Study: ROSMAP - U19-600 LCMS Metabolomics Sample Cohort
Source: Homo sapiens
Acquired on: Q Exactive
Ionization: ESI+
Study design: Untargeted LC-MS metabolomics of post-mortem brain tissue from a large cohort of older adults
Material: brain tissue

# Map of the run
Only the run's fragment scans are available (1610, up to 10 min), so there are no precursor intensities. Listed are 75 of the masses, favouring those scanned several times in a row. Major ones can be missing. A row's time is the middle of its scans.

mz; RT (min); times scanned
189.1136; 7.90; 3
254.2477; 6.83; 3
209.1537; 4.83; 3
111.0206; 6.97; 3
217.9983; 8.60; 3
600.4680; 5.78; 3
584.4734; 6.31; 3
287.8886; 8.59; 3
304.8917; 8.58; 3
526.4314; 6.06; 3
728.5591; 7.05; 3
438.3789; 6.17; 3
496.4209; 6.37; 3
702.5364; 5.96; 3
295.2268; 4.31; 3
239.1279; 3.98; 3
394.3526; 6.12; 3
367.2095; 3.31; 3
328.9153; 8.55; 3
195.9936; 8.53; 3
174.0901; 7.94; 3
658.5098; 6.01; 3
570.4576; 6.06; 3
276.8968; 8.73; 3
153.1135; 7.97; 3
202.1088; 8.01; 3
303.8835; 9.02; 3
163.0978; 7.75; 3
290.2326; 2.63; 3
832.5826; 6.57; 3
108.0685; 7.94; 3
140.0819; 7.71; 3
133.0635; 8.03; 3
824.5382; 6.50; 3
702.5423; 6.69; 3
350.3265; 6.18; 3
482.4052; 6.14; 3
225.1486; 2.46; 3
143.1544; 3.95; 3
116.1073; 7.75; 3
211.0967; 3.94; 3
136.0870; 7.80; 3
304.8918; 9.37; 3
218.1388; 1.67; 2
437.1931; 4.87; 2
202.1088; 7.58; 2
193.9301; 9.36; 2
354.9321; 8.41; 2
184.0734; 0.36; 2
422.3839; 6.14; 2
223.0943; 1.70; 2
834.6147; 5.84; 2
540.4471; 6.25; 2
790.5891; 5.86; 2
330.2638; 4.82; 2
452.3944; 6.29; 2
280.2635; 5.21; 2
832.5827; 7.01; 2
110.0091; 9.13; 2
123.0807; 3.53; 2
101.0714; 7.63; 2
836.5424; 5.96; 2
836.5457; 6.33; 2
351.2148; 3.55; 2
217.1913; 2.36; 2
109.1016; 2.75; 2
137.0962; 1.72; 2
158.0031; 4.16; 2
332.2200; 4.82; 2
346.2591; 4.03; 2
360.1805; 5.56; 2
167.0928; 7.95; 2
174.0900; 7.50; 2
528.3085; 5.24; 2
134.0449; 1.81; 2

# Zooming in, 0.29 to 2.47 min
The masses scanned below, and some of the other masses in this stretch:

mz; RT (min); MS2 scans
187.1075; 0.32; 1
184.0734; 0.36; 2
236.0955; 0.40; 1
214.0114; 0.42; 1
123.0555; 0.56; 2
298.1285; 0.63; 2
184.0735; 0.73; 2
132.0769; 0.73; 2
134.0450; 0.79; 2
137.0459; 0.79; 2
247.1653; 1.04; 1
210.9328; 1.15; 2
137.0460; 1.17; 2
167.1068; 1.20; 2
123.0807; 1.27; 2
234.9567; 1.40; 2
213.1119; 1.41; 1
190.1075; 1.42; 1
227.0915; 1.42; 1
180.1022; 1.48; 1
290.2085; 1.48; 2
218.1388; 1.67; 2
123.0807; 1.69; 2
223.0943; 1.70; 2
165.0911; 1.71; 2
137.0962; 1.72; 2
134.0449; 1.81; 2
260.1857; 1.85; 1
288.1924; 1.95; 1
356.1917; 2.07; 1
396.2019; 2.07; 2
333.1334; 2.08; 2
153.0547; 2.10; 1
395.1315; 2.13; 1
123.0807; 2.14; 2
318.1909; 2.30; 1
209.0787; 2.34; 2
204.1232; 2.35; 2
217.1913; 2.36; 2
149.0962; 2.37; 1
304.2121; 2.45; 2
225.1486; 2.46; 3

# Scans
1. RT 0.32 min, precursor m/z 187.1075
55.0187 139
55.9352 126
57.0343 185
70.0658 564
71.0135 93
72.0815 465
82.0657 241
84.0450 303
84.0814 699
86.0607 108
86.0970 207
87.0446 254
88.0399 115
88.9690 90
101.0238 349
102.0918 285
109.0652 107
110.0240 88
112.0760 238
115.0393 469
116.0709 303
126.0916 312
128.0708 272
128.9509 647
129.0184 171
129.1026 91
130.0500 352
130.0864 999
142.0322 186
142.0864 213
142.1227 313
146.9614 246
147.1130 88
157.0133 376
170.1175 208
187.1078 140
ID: Ion formula probably C8H15N2O3+. Estimated probability 0.66.
Peak formulas, by exact mass:
m/z 187.1078 C8H15N2O3+ (precursor)
m/z 142.0864 C7H12NO2+ (loss of CH3NO)
m/z 130.0864 C6H12NO2+ (loss of C2H3NO)
m/z 130.0500 C5H8NO3+ (loss of C3H7N)
m/z 129.1026 C6H13N2O+ (loss of C2H2O2)
m/z 128.0708 C6H10NO2+ (loss of C2H5NO)
m/z 126.0916 C7H12NO+ (loss of CH3NO2)
m/z 116.0709 C5H10NO2+ (loss of C3H5NO)
m/z 115.0393 C5H7O3+ (loss of C3H8N2)
m/z 112.0760 C6H10NO+ (loss of C2H5NO2)
m/z 110.0240 C5H4NO2+
m/z 109.0652 C7H9O+ (loss of CH6N2O2)
m/z 102.0918 C5H12NO+ (loss of C3H3NO2)
m/z 101.0238 C4H5O3+ (loss of C4H10N2)
m/z 88.0399 C3H6NO2+ (loss of C5H9NO)
m/z 87.0446 C4H7O2+
m/z 86.0970 C5H12N+
m/z 86.0607 C4H8NO+
m/z 84.0814 C5H10N+
m/z 84.0450 C4H6NO+
m/z 82.0657 C5H8N+
m/z 72.0815 C4H10N+
m/z 71.0135 C3H3O2+
m/z 70.0658 C4H8N+
m/z 57.0343 C3H5O+
m/z 55.0187 C3H3O+

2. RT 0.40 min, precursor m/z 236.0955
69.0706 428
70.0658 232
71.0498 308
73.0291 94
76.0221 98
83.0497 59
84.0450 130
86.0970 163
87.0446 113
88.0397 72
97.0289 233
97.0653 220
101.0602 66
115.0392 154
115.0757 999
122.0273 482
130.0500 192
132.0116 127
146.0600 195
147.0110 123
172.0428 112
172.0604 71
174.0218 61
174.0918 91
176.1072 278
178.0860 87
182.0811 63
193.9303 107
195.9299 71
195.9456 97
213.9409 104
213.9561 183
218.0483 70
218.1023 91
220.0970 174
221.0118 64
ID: Candidate ion formulas, none certain: C9H18NO4S+ 0.74. Assuming C9H18NO4S+: assigned product ions: 182.0811 C9H12NO3+, 174.0218 C6H8NO3S+, 172.0604 C7H10NO4+, 172.0428 C7H10NO2S+, 147.0110 C5H7O3S+, 146.0600 C9H8NO+, 132.0116 C4H6NO2S+, 130.0500 C5H8NO3+, 122.0273 C3H8NO2S+, 115.0757 C6H11O2+, 115.0392 C5H7O3+, 101.0602 C5H9O2+, 97.0653 C6H9O+, 97.0289 C5H5O2+, 88.0397 C3H6NO2+, 87.0446 C4H7O2+, 86.0970 C5H12N+, 84.0450 C4H6NO+, 83.0497 C5H7O+, 76.0221 C2H6NS+, 73.0291 C3H5O2+, 71.0498 C4H7O+, 70.0658 C4H8N+, 69.0706 C5H9+.

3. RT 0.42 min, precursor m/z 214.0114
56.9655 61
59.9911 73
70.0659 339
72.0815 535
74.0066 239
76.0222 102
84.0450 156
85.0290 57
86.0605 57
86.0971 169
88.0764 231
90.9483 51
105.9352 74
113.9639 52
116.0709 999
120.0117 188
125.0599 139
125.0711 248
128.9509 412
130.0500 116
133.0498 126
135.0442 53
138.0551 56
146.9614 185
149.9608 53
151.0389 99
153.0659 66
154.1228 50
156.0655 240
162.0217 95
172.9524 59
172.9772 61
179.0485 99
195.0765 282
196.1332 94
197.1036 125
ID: Fragments with one fitting formula: 133.0498 C5H9O4+, 130.0500 C5H8NO3+.

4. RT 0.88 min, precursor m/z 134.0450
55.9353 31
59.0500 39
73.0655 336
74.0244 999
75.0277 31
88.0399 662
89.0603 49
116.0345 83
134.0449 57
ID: Likely Aspartic acid, NC(CC(=O)O)C(=O)O (C4H7NO4, [M+H]+). Estimated probability 0.81. Class: Carboxylic acids and derivatives.
Possible structures for C4H7NO4 [M+H]+ (probability):
Aspartic acid, NC(CC(=O)O)C(=O)O: 81%
none of these: 19%
Peak formulas, by exact mass:
m/z 134.0449 C4H8NO4+ (precursor)
m/z 116.0345 C4H6NO3+ (loss of H2O)
m/z 88.0399 C3H6NO2+ (loss of CH2O2)
m/z 74.0244 C2H4NO2+ (loss of C2H4O2)

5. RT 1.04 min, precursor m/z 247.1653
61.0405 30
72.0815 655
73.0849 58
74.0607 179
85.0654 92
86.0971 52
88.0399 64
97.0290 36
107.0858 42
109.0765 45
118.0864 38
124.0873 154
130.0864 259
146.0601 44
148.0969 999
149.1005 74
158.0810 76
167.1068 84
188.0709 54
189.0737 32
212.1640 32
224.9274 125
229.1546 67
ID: [M+H]+ of C11H22N2O4; a weak lead is CCOC(=O)C(NC(=O)C(N)C(C)C)C(C)O or something close to it. Estimated probability 0.52. Class: Carboxylic acids and derivatives.
Peak formulas, by exact mass:
m/z 229.1546 C11H21N2O3+ (loss of H2O)
m/z 167.1068 C10H15O2+
m/z 158.0810 C7H12NO3+ (loss of C4H11NO)
m/z 148.0969 C6H14NO3+ (loss of C5H9NO)
m/z 130.0864 C6H12NO2+
m/z 109.0765 C6H9N2+
m/z 107.0858 C8H11+
m/z 88.0399 C3H6NO2+
m/z 86.0971 C5H12N+
m/z 85.0654 C5H9O+
m/z 74.0607 C3H8NO+
m/z 72.0815 C4H10N+

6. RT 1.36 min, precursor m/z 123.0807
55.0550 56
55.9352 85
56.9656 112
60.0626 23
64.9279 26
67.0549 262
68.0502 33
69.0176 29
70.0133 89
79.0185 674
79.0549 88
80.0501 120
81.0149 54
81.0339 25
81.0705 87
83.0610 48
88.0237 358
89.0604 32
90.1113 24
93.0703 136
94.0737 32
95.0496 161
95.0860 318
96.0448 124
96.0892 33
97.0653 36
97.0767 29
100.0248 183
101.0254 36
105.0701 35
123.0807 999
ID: C8H11O+; most likely C8H10O as [M+H]+. No structure assigned. Estimated probability 0.93.
Peak formulas, by exact mass:
m/z 123.0807 C8H11O+ (precursor)
m/z 105.0701 C8H9+ (loss of H2O)
m/z 97.0653 C6H9O+ (loss of C2H2)
m/z 95.0860 C7H11+ (loss of CO)
m/z 95.0496 C6H7O+ (loss of C2H4)
m/z 93.0703 C7H9+ (loss of CH2O)
m/z 81.0705 C6H9+ (loss of C2H2O)
m/z 79.0549 C6H7+ (loss of C2H4O)
m/z 79.0185 C5H3O+ (loss of C3H8)
m/z 67.0549 C5H7+ (loss of C3H4O)
m/z 55.0550 C4H7+ (loss of C4H4O)

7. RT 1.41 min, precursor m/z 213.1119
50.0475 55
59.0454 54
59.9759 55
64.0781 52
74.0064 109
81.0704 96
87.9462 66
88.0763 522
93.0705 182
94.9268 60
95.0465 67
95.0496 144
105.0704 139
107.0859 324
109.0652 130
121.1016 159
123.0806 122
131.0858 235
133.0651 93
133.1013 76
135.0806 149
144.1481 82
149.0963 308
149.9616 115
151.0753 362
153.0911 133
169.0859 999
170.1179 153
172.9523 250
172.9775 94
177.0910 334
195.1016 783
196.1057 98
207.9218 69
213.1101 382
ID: C11H17O4+; most likely C11H16O4 as [M+H]+. No structure assigned. Estimated probability 0.93.
Possible structures for C11H16O4 [M+H]+ (probability):
Piterrione D, CC(=O)CCC1=C(CC(C)O)C(=O)OC1: 14%
6,7-dihydroxy-2-propyl-2,4-octadien-4-olide, CCCC1=CC(=CC(O)C(C)O)OC1=O: 4%
none of these: 82%
Peak formulas, by exact mass:
m/z 195.1016 C11H15O3+ (loss of H2O)
m/z 177.0910 C11H13O2+ (loss of 2 H2O)
m/z 169.0859 C9H13O3+ (loss of C2H4O)
m/z 153.0911 C9H13O2+ (loss of C2H4O2)
m/z 151.0753 C9H11O2+ (loss of C2H6O2)
m/z 149.0963 C10H13O+ (loss of CH2O2 + H2O)
m/z 135.0806 C9H11O+ (loss of C2H6O3)
m/z 133.1013 C10H13+ (loss of CH4O4)
m/z 133.0651 C9H9O+
m/z 131.0858 C10H11+
m/z 123.0806 C8H11O+ (loss of C3H6O3)
m/z 121.1016 C9H13+ (loss of C2H4O4)
m/z 109.0652 C7H9O+
m/z 107.0859 C8H11+
m/z 105.0704 C8H9+
m/z 95.0496 C6H7O+
m/z 93.0705 C7H9+
m/z 81.0704 C6H9+

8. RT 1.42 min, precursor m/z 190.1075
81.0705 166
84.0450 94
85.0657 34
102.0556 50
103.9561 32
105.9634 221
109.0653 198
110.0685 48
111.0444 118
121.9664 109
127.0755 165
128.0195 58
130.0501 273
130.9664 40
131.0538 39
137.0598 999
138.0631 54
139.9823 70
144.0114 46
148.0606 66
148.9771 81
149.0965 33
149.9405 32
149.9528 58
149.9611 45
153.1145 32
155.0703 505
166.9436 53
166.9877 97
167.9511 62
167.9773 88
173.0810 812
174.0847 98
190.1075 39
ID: Composition C8H16NO4+; not identified further. Estimated probability 1.00.
Peak formulas, by exact mass:
m/z 190.1075 C8H16NO4+ (precursor)
m/z 173.0810 C8H13O4+ (loss of NH3)
m/z 155.0703 C8H11O3+ (loss of H2O + NH3)
m/z 137.0598 C8H9O2+ (loss of 2 H2O + NH3)
m/z 127.0755 C7H11O2+ (loss of CH5NO2)
m/z 111.0444 C6H7O2+
m/z 109.0653 C7H9O+
m/z 81.0705 C6H9+

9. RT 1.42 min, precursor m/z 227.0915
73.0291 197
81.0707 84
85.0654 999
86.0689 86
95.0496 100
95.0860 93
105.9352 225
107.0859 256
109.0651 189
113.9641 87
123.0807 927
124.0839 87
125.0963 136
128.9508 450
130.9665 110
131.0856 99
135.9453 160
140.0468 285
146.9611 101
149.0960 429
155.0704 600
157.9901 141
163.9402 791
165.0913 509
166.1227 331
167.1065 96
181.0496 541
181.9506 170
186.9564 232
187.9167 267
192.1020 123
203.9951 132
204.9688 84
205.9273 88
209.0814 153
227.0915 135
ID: C11H15O5+; most likely C11H14O5 as [M+H]+. No structure assigned. Estimated probability 0.98. Class: Organooxygen compounds.
Possible structures for C11H14O5 [M+H]+ (probability):
COc1cc(C(=O)CCO)cc(OC)c1O: 8%
3-hydroxy-1-(2-hydroxy-4,5-dimethoxyphenyl)propan-1-one, COc1cc(O)c(C(=O)CCO)cc1OC: 3%
none of these: 89%
Peak formulas, by exact mass:
m/z 227.0915 C11H15O5+ (precursor)
m/z 209.0814 C11H13O4+ (loss of H2O)
m/z 181.0496 C9H9O4+ (loss of C2H6O)
m/z 165.0913 C10H13O2+ (loss of CH2O3)
m/z 155.0704 C8H11O3+ (loss of C3H4O2)
m/z 149.0960 C10H13O+ (loss of CH2O4)
m/z 140.0468 C7H8O3+•
m/z 131.0856 C10H11+ (loss of CH4O5)
m/z 125.0963 C8H13O+
m/z 123.0807 C8H11O+
m/z 109.0651 C7H9O+
m/z 107.0859 C8H11+
m/z 95.0860 C7H11+
m/z 95.0496 C6H7O+
m/z 85.0654 C5H9O+
m/z 81.0707 C6H9+
m/z 73.0291 C3H5O2+

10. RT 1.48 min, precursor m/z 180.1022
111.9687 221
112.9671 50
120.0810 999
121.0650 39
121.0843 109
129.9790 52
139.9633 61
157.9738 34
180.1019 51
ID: Best structure, with high confidence: Methyl l-phenylalaninate, COC(=O)C(N)Cc1ccccc1 (C10H13NO2, [M+H]+). Estimated probability 0.99. Class: Carboxylic acids and derivatives.
Possible structures for C10H13NO2 [M+H]+ (probability):
Methyl l-phenylalaninate, COC(=O)C(N)Cc1ccccc1: 99%
none of these: 1%
Peak formulas, by exact mass:
m/z 180.1019 C10H14NO2+ (precursor)
m/z 120.0810 C8H10N+ phenylalanine immonium

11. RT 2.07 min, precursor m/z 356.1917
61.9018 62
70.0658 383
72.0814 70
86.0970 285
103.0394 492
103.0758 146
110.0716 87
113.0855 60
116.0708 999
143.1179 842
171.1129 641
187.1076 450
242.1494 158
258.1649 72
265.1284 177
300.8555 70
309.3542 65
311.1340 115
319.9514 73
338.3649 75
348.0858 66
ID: Composition C14H30NO9+; not identified further. Estimated probability 0.93. Class: Carboxylic acids and derivatives. A better scan would help confirm this.
Peak formulas, by exact mass:
m/z 311.1340 C12H23O9+ (loss of C2H7N)
m/z 265.1284 C11H21O7+ (loss of C3H9NO2)
m/z 103.0758 C5H11O2+
m/z 103.0394 C4H7O3+

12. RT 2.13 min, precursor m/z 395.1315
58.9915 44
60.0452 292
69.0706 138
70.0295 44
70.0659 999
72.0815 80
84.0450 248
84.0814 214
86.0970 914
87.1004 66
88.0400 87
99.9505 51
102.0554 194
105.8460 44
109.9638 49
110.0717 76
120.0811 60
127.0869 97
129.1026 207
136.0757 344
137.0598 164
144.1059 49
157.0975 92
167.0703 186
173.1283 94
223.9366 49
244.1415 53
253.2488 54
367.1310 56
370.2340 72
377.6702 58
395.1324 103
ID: Fragments with one fitting formula: 157.0975 C7H13N2O2+, 136.0757 C8H10NO+, 129.1026 C6H13N2O+, 127.0869 C6H11N2O+, 120.0811 C8H10N+, 110.0717 C5H8N3+, 102.0554 C4H8NO2+, 88.0400 C3H6NO2+, 86.0970 C5H12N+, 84.0814 C5H10N+, 84.0450 C4H6NO+. Often a marker: 136.0757 (tyrosine immonium), 86.0970 (leucine or isoleucine immonium), 84.0814 (lysine or pipecolate immonium); isomers are possible.

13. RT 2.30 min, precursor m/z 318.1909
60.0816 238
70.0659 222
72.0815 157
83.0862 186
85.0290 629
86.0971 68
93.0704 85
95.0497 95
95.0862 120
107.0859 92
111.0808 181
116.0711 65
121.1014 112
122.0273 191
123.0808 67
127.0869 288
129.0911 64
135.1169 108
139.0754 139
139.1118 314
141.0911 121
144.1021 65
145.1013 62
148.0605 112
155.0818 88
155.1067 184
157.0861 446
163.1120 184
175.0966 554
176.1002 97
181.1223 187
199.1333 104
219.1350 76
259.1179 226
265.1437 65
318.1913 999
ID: CAR 8:1;O2, C15H27NO6, [M+H]+; acylcarnitine by its class-specific fragments.
Peak formulas, by exact mass:
m/z 318.1913 C15H28NO6+ (precursor)
m/z 265.1437 C15H21O4+ (loss of 2 H2O + NH3)
m/z 259.1179 C12H19O6+ (loss of C3H9N)
m/z 199.1333 C11H19O3+
m/z 181.1223 C11H17O2+
m/z 175.0966 C8H15O4+
m/z 163.1120 C11H15O+
m/z 157.0861 C8H13O3+
m/z 155.1067 C9H15O2+
m/z 148.0605 C5H10NO4+
m/z 145.1013 C11H13+
m/z 144.1021 C7H14NO2+
m/z 141.0911 C8H13O2+
m/z 139.1118 C9H15O+
m/z 139.0754 C8H11O2+
m/z 135.1169 C10H15+
m/z 123.0808 C8H11O+
m/z 121.1014 C9H13+
m/z 116.0711 C5H10NO2+
m/z 111.0808 C7H11O+
m/z 107.0859 C8H11+
m/z 95.0862 C7H11+
m/z 95.0497 C6H7O+
m/z 93.0704 C7H9+
m/z 86.0971 C5H12N+
m/z 85.0290 C4H5O2+
m/z 83.0862 C6H11+
m/z 72.0815 C4H10N+
m/z 70.0659 C4H8N+
m/z 60.0816 C3H10N+

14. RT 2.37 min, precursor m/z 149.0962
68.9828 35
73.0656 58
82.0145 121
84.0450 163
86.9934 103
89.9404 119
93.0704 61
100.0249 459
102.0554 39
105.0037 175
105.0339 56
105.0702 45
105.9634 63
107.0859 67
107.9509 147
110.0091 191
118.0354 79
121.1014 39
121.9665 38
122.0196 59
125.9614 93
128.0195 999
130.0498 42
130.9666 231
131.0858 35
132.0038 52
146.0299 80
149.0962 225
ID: Ion formula probably C10H13O+. Some main peaks are unassigned, so the spectrum may be mixed.

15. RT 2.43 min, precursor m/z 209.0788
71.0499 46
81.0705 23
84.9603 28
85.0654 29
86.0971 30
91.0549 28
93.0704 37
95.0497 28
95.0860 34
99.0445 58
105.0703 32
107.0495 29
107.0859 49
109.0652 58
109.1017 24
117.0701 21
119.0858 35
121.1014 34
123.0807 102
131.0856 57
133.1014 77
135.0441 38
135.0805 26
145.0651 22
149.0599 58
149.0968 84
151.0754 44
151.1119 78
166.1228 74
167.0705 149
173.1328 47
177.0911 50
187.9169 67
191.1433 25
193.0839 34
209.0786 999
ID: Fragments with one fitting formula: 123.0807 C8H11O+, 109.1017 C8H13+, 109.0652 C7H9O+, 107.0859 C8H11+, 99.0445 C5H7O2+, 95.0860 C7H11+, 95.0497 C6H7O+, 93.0704 C7H9+, 85.0654 C5H9O+, 81.0705 C6H9+.

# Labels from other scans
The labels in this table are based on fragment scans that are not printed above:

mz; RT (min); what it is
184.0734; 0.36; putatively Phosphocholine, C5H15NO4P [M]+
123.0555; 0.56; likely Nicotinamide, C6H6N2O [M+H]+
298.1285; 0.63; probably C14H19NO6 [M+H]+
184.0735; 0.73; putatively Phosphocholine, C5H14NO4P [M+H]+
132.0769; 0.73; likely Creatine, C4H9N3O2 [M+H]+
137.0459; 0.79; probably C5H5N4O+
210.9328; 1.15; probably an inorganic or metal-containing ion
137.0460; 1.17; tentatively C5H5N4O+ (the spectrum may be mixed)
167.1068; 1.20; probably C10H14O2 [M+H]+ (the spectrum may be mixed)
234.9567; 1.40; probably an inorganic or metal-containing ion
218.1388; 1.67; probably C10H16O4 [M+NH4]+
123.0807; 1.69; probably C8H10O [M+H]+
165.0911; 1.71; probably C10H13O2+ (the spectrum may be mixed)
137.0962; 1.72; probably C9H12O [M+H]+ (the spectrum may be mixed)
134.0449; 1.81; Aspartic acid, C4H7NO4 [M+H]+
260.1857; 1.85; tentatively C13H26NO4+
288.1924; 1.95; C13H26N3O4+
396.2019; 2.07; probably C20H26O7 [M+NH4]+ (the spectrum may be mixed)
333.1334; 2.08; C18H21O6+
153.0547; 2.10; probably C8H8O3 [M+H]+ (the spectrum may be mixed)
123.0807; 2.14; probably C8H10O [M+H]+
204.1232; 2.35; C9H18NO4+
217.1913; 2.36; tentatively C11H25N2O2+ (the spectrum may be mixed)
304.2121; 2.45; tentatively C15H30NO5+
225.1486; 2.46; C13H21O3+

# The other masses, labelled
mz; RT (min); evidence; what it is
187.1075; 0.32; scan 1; tentatively C8H15N2O3+
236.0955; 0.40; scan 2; unassigned
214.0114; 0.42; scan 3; unassigned
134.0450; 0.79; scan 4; likely Aspartic acid, C4H7NO4 [M+H]+
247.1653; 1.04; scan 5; tentatively CCOC(=O)C(NC(=O)C(N)C(C)C)C(C)O or an isomer, C11H22N2O4 [M+H]+
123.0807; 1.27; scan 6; probably C8H10O [M+H]+
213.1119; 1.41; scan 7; probably C11H16O4 [M+H]+
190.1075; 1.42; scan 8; C8H16NO4+
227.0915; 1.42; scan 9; probably C11H14O5 [M+H]+
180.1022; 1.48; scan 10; Methyl l-phenylalaninate, C10H13NO2 [M+H]+
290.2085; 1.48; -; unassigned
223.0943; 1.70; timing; probably [M+Na]+ of the molecule that gives 218.1388 (C10H16O4)
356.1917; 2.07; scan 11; probably C14H30NO9+
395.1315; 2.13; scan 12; unassigned
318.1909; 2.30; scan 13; CAR 8:1;O2, C15H27NO6 [M+H]+
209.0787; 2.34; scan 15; unassigned
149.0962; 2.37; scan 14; tentatively C10H13O+ (the spectrum may be mixed)

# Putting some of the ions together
- At 1.67 min, 2 masses probably come from one molecule, C10H16O4: 218.1388 [M+NH4]+ and 223.0943 [M+Na]+.